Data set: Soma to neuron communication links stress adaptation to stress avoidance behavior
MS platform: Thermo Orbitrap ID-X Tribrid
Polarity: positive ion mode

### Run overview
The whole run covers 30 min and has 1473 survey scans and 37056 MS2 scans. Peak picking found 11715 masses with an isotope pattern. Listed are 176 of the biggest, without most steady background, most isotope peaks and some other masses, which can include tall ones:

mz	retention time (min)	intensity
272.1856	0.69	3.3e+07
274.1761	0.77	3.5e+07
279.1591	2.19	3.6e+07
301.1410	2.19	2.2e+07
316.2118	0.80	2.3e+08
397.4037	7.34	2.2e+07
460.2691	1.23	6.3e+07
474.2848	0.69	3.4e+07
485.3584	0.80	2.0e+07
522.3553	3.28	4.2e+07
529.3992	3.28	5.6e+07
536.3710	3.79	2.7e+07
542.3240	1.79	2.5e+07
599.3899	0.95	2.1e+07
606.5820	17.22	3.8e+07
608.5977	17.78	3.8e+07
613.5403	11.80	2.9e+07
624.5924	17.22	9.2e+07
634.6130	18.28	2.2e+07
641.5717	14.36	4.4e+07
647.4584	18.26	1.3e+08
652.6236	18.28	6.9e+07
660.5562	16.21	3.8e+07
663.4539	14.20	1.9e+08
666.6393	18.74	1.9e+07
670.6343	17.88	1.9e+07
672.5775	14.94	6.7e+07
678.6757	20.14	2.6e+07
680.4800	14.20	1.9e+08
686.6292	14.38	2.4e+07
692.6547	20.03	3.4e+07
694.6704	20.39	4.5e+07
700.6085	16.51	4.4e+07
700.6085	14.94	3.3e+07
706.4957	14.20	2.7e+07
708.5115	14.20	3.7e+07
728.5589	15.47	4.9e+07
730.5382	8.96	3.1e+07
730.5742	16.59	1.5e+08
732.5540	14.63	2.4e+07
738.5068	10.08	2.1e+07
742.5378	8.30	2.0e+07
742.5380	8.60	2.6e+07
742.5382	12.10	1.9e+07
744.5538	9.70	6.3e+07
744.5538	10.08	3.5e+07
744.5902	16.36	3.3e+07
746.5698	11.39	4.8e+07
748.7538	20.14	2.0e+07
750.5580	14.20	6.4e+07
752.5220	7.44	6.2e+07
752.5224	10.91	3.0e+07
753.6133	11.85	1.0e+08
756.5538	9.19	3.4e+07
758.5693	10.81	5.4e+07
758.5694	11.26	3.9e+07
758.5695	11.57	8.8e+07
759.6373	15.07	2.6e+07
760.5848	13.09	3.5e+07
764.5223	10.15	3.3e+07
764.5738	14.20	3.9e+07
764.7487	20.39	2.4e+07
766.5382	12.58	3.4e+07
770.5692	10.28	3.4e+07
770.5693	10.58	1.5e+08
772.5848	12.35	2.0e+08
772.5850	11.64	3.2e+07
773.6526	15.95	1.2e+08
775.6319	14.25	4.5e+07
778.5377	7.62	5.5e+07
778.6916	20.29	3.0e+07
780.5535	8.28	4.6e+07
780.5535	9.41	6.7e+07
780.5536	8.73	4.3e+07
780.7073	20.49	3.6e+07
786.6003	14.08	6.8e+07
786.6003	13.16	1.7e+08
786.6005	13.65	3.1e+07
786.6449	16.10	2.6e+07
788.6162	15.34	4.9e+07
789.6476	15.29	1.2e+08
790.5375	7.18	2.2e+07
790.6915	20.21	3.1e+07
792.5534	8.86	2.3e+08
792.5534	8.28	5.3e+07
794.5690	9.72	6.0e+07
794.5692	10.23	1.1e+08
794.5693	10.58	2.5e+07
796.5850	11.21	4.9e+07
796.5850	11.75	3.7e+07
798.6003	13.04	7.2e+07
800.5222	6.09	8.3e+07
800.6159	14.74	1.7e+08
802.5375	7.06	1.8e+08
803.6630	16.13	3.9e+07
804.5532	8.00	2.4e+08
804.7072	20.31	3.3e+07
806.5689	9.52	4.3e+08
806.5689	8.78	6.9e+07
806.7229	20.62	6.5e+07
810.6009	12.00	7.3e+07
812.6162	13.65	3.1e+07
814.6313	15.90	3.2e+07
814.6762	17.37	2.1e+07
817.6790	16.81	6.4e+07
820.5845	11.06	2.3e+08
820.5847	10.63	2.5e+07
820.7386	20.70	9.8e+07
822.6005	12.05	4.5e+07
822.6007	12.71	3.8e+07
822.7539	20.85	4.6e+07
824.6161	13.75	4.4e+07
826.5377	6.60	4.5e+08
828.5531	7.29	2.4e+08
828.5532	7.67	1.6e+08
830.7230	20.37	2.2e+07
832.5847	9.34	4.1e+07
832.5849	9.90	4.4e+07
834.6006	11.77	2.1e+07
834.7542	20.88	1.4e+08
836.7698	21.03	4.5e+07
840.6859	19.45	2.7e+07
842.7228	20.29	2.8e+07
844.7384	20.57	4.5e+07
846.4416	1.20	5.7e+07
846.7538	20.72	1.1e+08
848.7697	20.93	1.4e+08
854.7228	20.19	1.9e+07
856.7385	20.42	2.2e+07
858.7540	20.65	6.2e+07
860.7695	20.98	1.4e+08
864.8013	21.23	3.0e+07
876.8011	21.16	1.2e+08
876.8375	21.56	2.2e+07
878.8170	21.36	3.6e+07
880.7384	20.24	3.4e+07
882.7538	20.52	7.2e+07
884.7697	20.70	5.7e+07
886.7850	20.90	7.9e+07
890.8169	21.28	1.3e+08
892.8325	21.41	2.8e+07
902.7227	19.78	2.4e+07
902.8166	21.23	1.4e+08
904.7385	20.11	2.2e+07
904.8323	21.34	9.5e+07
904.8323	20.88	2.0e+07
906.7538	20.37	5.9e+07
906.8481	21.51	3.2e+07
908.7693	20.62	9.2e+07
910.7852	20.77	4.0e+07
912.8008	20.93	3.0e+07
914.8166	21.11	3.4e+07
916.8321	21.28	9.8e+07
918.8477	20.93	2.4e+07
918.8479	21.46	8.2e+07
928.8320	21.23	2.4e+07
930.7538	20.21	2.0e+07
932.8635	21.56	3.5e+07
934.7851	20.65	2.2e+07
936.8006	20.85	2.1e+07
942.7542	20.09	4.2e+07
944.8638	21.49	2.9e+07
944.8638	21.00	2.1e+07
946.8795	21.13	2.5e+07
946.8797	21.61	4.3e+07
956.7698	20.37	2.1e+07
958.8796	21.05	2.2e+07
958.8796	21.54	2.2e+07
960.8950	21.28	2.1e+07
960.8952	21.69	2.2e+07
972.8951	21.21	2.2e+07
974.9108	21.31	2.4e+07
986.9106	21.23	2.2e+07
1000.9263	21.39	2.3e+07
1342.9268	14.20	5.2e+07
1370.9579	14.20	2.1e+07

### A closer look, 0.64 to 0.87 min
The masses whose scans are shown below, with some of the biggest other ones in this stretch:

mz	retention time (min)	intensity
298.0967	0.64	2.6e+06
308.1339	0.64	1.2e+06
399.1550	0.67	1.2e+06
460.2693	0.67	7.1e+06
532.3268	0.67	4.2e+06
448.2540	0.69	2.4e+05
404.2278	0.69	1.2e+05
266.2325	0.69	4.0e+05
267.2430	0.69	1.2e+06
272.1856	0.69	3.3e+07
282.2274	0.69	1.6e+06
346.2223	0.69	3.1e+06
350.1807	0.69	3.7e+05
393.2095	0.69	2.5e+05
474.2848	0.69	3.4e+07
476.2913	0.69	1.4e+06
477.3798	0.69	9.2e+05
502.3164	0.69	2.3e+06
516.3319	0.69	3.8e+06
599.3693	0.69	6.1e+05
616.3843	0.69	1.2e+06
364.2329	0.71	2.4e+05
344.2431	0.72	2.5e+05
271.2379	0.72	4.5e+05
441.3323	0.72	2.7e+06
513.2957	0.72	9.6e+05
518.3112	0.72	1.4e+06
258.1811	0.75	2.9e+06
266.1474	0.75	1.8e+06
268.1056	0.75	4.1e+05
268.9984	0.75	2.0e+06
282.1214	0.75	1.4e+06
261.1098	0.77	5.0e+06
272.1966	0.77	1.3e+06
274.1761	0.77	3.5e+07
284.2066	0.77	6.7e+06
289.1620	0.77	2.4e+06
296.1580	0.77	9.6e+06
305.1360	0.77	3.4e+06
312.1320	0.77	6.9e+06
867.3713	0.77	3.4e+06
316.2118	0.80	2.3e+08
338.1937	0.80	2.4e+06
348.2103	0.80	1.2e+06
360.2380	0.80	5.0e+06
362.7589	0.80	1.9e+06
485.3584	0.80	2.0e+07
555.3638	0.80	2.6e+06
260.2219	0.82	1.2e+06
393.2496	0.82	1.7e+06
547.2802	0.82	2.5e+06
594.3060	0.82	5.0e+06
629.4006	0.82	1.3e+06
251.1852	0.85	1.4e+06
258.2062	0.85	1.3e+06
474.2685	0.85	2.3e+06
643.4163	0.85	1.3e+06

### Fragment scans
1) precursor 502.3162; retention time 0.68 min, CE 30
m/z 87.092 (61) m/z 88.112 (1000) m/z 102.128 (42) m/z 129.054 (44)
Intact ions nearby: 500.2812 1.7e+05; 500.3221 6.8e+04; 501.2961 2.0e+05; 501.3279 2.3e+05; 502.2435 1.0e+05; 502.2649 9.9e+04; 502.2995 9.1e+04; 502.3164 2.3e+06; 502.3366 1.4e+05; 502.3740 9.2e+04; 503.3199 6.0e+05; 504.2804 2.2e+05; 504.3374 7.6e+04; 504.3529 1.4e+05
Low-mass fragments fit 88.112 C5H14N+, 87.092 C4H11N2+.

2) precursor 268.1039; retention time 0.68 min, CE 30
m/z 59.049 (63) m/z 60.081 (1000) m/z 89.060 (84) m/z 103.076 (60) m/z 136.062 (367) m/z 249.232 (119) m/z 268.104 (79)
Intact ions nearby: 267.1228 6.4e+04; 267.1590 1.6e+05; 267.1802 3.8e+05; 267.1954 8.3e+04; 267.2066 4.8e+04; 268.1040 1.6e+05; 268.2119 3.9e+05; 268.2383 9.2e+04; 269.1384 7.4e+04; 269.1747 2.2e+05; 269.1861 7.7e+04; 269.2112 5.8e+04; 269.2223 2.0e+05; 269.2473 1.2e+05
[M+H]+ of C10H13N5O4; a weak lead is Adenosine, Nc1ncnc2c1ncn2C1OC(CO)C(O)C1O or something close to it. Confidence 0.60. The spectrum may be mixed.
Chance of each structure for C10H13N5O4 [M+H]+:
- Adenosine, Nc1ncnc2c1ncn2C1OC(CO)C(O)C1O (29%)
- other (71%)
Peak assignments:
- 268.104: C10H14N5O4+ (precursor)
- 136.062: C5H6N5+ (C5H8O4 lost)
- 103.076: C5H11O2+ (C5H3N5O2 lost)
- 89.060: C4H9O2+ (C6H5N5O2 lost)
- 60.081: C3H10N+
- 59.049: C3H7O+

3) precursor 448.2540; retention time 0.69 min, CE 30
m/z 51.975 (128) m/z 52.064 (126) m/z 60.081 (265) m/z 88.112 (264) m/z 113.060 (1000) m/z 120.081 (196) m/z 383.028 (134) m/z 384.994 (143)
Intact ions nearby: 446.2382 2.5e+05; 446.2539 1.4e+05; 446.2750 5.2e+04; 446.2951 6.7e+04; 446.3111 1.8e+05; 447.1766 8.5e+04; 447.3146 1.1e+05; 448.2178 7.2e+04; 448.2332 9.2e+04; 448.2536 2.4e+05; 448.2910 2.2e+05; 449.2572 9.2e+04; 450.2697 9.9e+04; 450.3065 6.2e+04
Ion formula probably C21H38NO9+. This ion alone may not settle the call. Confidence 0.86. The spectrum may be mixed.
Peak assignments:
- 120.081: C8H10N+
- 113.060: C6H9O2+
- 88.112: C5H14N+
- 60.081: C3H10N+

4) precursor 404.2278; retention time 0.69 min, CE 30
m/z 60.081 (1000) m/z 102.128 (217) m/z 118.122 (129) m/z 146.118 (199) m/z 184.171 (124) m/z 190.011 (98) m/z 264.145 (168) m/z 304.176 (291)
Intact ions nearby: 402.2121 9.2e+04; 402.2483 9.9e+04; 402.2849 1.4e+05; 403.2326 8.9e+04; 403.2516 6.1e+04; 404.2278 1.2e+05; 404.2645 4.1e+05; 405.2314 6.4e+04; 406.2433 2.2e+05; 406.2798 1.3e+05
Low-mass fragments fit 146.118 C7H16NO2+, 118.122 C6H16NO+, 102.128 C6H16N+, 60.081 C3H10N+. The spectrum may be mixed.

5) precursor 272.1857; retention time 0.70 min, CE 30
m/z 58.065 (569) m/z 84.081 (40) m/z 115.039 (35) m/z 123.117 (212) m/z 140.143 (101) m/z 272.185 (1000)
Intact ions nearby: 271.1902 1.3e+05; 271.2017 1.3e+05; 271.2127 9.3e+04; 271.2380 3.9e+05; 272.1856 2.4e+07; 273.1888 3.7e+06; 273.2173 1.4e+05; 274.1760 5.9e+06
Composition C14H26NO4+; not identified further. Confidence 1.00. Class: Fatty Acyls.
Peak assignments:
- 272.185: C14H26NO4+ (precursor)
- 140.143: C9H18N+ (C5H8O4 lost)
- 123.117: C9H15+ (C5H11NO4 lost)
- 115.039: C5H7O3+ (C9H19NO lost)
- 84.081: C5H10N+ (C9H16O4 lost)
- 58.065: C3H8N+

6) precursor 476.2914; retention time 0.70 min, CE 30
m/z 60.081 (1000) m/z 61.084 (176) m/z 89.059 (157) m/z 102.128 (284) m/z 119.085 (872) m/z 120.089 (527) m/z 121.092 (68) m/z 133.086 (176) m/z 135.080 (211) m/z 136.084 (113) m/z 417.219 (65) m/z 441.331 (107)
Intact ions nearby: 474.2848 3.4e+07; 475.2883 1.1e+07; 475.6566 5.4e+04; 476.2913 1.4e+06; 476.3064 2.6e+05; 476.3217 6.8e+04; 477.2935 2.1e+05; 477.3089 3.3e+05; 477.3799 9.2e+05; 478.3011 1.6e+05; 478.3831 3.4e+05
Low-mass fragments fit 135.080 C9H11O+, 133.086 C6H13O3+, 119.085 C9H11+, 102.128 C6H16N+, 89.059 C4H9O2+, 60.081 C3H10N+. Often a marker: 133.086 (polyethylene glycol unit), 89.059 (polyethylene glycol unit); isomers are possible.

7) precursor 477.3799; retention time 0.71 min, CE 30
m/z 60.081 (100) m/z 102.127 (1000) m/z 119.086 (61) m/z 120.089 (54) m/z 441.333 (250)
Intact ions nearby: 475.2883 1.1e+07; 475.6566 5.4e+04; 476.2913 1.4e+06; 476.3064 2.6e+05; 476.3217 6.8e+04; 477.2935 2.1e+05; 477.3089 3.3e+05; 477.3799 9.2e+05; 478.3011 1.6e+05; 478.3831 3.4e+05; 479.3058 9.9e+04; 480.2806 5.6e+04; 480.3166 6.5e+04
Formula candidates: C27H49N4O3+, score 0.66. The first would be C27H48N4O3 as [M+H]+. Under C27H49N4O3+: fragments: 119.086 C9H11+, 102.127 C6H16N+, 60.081 C3H10N+.

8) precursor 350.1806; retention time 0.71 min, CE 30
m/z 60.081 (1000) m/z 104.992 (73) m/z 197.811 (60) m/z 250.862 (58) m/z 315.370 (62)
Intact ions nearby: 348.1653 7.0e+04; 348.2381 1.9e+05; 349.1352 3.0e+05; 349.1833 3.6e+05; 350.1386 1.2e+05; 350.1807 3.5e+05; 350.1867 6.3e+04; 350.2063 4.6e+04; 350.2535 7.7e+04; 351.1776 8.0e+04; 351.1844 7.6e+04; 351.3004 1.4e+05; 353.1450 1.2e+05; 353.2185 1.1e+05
Low-mass fragments fit 60.081 C3H10N+. Formula candidates: C15H28NO8+, score 0.30.

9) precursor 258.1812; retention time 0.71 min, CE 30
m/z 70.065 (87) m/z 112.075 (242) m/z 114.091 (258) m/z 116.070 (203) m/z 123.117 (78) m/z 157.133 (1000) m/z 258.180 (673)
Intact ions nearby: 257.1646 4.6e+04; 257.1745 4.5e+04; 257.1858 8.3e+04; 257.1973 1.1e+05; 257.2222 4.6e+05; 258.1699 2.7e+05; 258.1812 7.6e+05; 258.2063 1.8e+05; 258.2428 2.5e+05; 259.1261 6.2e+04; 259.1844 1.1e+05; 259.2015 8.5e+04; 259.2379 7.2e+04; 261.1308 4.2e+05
Ion formula probably C12H24N3O3+. Confidence 0.77.
Peak assignments:
- 258.180: C12H24N3O3+ (precursor)
- 157.133: C8H17N2O+ (C4H7NO2 lost)
- 123.117: C9H15+ (C3H9N3O3 lost)
- 116.070: C5H10NO2+ (C7H14N2O lost)
- 114.091: C6H12NO+ (C6H12N2O2 lost)
- 112.075: C6H10NO+ (C6H14N2O2 lost)
- 70.065: C4H8N+ (C8H16N2O3 lost)

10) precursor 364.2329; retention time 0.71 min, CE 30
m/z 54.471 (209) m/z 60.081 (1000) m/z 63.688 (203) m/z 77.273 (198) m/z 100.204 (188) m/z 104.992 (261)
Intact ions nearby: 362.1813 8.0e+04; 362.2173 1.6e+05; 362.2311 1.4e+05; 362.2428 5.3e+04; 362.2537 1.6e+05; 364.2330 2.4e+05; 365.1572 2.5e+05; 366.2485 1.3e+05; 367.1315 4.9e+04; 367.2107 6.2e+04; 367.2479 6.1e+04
Composition C17H34NO7+; not identified further. This ion alone may not settle the call.

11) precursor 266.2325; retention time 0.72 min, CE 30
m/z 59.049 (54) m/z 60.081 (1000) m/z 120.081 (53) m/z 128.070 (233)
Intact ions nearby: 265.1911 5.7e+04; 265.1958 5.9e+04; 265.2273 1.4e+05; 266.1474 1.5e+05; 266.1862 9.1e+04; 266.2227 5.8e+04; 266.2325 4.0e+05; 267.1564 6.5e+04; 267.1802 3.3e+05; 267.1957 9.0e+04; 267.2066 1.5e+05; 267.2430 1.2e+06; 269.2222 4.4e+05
Low-mass fragments fit 60.081 C3H10N+, 59.049 C3H7O+.

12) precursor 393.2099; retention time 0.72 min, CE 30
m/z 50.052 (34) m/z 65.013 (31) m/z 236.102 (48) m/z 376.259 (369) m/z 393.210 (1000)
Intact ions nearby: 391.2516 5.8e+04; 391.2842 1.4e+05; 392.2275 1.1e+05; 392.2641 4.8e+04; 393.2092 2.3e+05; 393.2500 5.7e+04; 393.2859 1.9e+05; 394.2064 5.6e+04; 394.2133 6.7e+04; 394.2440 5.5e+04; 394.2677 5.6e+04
Ion formula probably C16H34NaO9+. This ion alone may not settle the call. The spectrum may be mixed.

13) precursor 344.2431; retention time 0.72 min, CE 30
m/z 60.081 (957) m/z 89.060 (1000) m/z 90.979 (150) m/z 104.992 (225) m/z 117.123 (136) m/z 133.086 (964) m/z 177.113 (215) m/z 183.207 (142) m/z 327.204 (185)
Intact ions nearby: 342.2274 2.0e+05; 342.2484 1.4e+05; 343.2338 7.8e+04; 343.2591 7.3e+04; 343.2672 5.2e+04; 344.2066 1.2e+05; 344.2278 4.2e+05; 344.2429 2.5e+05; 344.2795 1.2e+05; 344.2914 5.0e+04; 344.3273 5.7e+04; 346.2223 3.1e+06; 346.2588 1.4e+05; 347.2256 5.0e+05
Ion formula probably C18H34NO5+. A better scan would help confirm this. Confidence 0.89. The spectrum may be mixed.
Peak assignments:
- 60.081: C3H10N+

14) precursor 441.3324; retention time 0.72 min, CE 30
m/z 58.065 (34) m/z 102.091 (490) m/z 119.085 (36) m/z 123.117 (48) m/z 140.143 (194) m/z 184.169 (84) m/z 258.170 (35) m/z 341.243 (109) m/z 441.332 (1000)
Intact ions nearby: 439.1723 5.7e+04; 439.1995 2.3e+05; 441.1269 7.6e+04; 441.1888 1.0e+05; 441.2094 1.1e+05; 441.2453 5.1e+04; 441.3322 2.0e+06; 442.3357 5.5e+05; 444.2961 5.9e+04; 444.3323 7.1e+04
Composition C24H45N2O5+; not identified further. Confidence 0.99. Class: Piperidines.
Peak assignments:
- 441.332: C24H45N2O5+ (precursor)
- 341.243: C18H33N2O4+ (C6H12O lost)
- 258.170: C13H24NO4+ (C11H21NO lost)
- 184.169: C11H22NO+
- 140.143: C9H18N+
- 123.117: C9H15+
- 119.085: C9H11+
- 102.091: C5H12NO+
- 58.065: C3H8N+

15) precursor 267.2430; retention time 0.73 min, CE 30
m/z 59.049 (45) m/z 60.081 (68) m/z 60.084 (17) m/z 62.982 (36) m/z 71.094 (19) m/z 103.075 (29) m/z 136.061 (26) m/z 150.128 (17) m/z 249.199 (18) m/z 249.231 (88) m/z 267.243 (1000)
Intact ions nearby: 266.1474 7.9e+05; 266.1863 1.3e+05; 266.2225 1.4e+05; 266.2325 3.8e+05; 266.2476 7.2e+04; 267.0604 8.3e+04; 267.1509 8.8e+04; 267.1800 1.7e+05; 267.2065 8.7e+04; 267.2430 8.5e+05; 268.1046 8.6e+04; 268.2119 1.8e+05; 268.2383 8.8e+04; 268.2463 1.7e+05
Mass differences fit H2O to 249.231. Low-mass fragments fit 150.128 C10H16N+, 60.081 C3H10N+, 59.049 C3H7O+.

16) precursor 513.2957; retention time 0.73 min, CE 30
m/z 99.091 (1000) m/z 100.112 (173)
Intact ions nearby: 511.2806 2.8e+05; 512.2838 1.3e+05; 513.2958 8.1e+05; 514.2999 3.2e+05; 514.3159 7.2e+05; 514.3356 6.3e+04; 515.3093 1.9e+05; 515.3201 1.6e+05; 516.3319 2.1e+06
Low-mass fragments fit 100.112 C6H14N+, 99.091 C5H11N2+.

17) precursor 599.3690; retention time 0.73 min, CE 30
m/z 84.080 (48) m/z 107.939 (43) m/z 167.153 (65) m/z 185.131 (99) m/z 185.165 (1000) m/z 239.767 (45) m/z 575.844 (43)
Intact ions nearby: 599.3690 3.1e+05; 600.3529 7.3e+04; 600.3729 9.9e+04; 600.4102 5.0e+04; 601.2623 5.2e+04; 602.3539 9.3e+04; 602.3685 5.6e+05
Formula candidates: C34H51N2O7+, score 0.23.

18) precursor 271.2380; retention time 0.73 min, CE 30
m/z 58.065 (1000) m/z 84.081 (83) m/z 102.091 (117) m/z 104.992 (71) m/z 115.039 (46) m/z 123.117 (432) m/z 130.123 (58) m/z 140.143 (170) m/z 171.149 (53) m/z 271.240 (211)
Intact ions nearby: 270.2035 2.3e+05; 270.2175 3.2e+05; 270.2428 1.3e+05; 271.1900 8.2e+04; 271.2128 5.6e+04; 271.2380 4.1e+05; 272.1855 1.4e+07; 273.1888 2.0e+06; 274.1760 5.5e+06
C15H31N2O2+; most likely C15H30N2O2 as [M+H]+. No structure assigned. Confidence 0.89.
Peak assignments:
- 271.240: C15H31N2O2+ (precursor)
- 171.149: C9H19N2O+ (C6H12O lost)
- 140.143: C9H18N+ (C6H13NO2 lost)
- 130.123: C7H16NO+ (C8H15NO lost)
- 123.117: C9H15+ (C6H16N2O2 lost)
- 102.091: C5H12NO+ (C10H19NO lost)
- 84.081: C5H10N+ (C10H21NO2 lost)
- 58.065: C3H8N+

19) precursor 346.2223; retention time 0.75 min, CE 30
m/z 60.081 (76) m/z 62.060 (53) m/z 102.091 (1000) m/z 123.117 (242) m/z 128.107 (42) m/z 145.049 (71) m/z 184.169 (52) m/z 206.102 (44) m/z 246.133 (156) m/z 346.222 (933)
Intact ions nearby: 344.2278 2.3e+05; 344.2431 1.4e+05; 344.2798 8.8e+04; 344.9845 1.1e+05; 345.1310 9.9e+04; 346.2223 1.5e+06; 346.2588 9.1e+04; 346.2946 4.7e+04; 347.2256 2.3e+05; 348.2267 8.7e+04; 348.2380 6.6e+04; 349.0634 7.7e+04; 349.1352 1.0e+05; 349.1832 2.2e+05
Composition C17H32NO6+; not identified further. Confidence 0.99.
Peak assignments:
- 346.222: C17H32NO6+ (precursor)
- 246.133: C11H20NO5+ (C6H12O lost)
- 206.102: C8H16NO5+ (C9H16O lost)
- 184.169: C11H22NO+ (C6H10O5 lost)
- 145.049: C6H9O4+
- 128.107: C7H14NO+
- 123.117: C9H15+
- 102.091: C5H12NO+
- 62.060: C2H8NO+
- 60.081: C3H10N+

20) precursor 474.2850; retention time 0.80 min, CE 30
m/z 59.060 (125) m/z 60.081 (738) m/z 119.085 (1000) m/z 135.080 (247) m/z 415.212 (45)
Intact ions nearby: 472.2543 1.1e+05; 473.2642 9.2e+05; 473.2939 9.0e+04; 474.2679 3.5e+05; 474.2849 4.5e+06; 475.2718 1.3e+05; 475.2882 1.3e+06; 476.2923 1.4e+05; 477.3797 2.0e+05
Level 4: C27H40NO6+.
Peak assignments:
- 415.212: C24H31O6+ (C3H9N lost)
- 135.080: C9H11O+
- 119.085: C9H11+
- 60.081: C3H10N+

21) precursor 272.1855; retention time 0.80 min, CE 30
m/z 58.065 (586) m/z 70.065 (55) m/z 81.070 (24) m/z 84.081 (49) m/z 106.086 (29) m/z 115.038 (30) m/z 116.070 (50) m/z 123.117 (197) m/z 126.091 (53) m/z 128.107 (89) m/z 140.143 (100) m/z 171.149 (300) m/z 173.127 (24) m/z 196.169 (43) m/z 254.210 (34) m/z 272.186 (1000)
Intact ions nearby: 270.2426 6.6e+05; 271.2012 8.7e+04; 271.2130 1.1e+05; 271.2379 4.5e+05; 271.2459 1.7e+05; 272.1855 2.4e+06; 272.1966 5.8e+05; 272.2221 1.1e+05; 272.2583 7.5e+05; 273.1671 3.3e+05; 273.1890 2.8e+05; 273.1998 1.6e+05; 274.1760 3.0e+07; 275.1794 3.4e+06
C14H26NO4+; most likely C14H25NO4 as [M+H]+. No structure assigned. Confidence 0.91. Class: Fatty Acyls.
Chance of each structure for C14H25NO4 [M+H]+:
- COC(=O)CCC(=O)OC1CC(C)(C)NC(C)(C)C1 (25%)
- CC1(C)CC(OC(=O)CCCC(=O)O)CC(C)(C)N1 (23%)
- CC(CC(=O)OC1CC(C)(C)NC(C)(C)C1)C(=O)O (4%)
- other (48%)
Peak assignments:
- 272.186: C14H26NO4+ (precursor)
- 196.169: C12H22NO+ (C2H4O3 lost)
- 140.143: C9H18N+ (C5H8O4 lost)
- 128.107: C7H14NO+ (C7H12O3 lost)
- 126.091: C7H12NO+ (C7H14O3 lost)
- 123.117: C9H15+ (C5H11NO4 lost)
- 116.070: C5H10NO2+ (C9H16O2 lost)
- 115.038: C5H7O3+ (C9H19NO lost)
- 106.086: C4H12NO2+ (C10H14O2 lost)
- 84.081: C5H10N+ (C9H16O4 lost)
- 81.070: C6H9+ (C8H17NO4 lost)
- 70.065: C4H8N+
- 58.065: C3H8N+

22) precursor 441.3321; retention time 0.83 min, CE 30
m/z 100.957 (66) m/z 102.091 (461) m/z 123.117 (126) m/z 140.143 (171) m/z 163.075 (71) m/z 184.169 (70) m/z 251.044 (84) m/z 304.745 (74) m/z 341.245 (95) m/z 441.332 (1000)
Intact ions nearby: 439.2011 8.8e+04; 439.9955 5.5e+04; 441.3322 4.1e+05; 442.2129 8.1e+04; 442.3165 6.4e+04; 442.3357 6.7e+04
C24H45N2O5+; most likely C24H44N2O5 as [M+H]+. No structure assigned. Confidence 0.95. Class: Piperidines.
Chance of each structure for C24H44N2O5 [M+H]+:
- CC1(C)CC(OC(=O)CCC(=O)OC2CC(C)(C)N(CCO)C(C)(C)C2)CC(C)(C)N1 (in silico) (12%)
- other (88%)
Peak assignments:
- 441.332: C24H45N2O5+ (precursor)
- 184.169: C11H22NO+
- 163.075: C10H11O2+
- 140.143: C9H18N+
- 123.117: C9H15+
- 102.091: C5H12NO+

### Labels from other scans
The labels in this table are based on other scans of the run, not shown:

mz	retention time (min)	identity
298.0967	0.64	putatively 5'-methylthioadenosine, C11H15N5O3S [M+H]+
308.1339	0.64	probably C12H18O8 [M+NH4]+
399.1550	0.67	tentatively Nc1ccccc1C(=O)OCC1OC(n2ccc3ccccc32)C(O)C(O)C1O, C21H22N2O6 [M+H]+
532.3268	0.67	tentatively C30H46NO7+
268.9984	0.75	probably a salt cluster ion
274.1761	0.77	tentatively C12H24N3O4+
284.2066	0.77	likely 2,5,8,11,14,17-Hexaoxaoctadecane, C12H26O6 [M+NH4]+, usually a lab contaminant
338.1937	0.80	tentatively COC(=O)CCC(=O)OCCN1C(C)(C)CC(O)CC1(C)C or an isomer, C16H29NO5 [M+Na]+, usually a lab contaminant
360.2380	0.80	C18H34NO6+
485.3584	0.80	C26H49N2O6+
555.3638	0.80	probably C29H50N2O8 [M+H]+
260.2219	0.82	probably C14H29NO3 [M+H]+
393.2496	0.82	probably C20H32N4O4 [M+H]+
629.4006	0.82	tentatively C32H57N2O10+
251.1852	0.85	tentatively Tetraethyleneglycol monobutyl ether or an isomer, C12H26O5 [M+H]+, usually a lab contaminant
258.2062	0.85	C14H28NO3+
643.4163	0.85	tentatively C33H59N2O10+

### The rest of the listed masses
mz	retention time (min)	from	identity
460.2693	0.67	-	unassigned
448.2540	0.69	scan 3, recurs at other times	tentatively C21H38NO9+ (the spectrum may be mixed) (perhaps background, or a peak's tail)
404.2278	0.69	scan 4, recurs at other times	unassigned (perhaps background, or a peak's tail)
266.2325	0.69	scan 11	unassigned
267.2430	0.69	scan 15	unassigned
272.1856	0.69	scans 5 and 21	probably C14H25NO4 [M+H]+
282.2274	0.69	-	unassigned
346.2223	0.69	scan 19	C17H32NO6+
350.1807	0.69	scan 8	unassigned
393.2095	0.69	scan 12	tentatively C16H34NaO9+ (the spectrum may be mixed)
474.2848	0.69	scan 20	C27H40NO6+
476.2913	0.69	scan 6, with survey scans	probably an isotope peak of 474.2848
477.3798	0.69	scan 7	unassigned
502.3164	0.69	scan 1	unassigned
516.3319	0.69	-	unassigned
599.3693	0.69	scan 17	unassigned
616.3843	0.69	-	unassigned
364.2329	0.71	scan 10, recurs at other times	probably C17H34NO7+ (perhaps background, or a peak's tail)
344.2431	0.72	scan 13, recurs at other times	tentatively C18H34NO5+ (the spectrum may be mixed) (perhaps background, or a peak's tail)
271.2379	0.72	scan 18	probably C15H30N2O2 [M+H]+
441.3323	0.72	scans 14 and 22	probably C24H44N2O5 [M+H]+
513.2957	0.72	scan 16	unassigned
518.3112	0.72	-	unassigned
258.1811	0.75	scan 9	tentatively C12H24N3O3+
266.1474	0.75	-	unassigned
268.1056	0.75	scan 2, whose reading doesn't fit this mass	unassigned
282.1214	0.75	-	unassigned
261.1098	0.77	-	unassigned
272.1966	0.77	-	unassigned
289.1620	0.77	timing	probably [M+Na]+ of the molecule that gives 284.2066 (likely 2,5,8,11,14,17-Hexaoxaoctadecane), usually a lab contaminant
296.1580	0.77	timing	probably [M+Na]+ of the molecule that gives 274.1761 (tentatively C12H23N3O4)
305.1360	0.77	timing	probably [M+K]+ of the molecule that gives 284.2066 (likely 2,5,8,11,14,17-Hexaoxaoctadecane), usually a lab contaminant
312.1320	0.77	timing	probably [M+K]+ of the molecule that gives 274.1761 (tentatively C12H23N3O4)
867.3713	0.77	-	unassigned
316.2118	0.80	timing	probably [M+H]+ of the molecule that gives 338.1937 (tentatively COC(=O)CCC(=O)OCCN1C(C)(C)CC(O)CC1(C)C or an isomer), usually a lab contaminant
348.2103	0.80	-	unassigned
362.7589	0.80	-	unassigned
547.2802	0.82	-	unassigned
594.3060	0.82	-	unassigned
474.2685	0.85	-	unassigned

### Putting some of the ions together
- At 0.77 min, 3 masses probably come from one molecule, likely 2,5,8,11,14,17-Hexaoxaoctadecane (C12H26O6), usually a lab contaminant: 284.2066 [M+NH4]+, 289.1620 [M+Na]+ and 305.1360 [M+K]+.
- At 0.77 min, 3 masses probably come from one molecule, C12H23N3O4: 274.1761 [M+H]+, 296.1580 [M+Na]+ and 312.1320 [M+K]+.
- At 0.80 min, 2 masses probably come from one molecule, tentatively COC(=O)CCC(=O)OCCN1C(C)(C)CC(O)CC1(C)C or an isomer (C16H29NO5), usually a lab contaminant: 338.1937 [M+Na]+ and 316.2118 [M+H]+.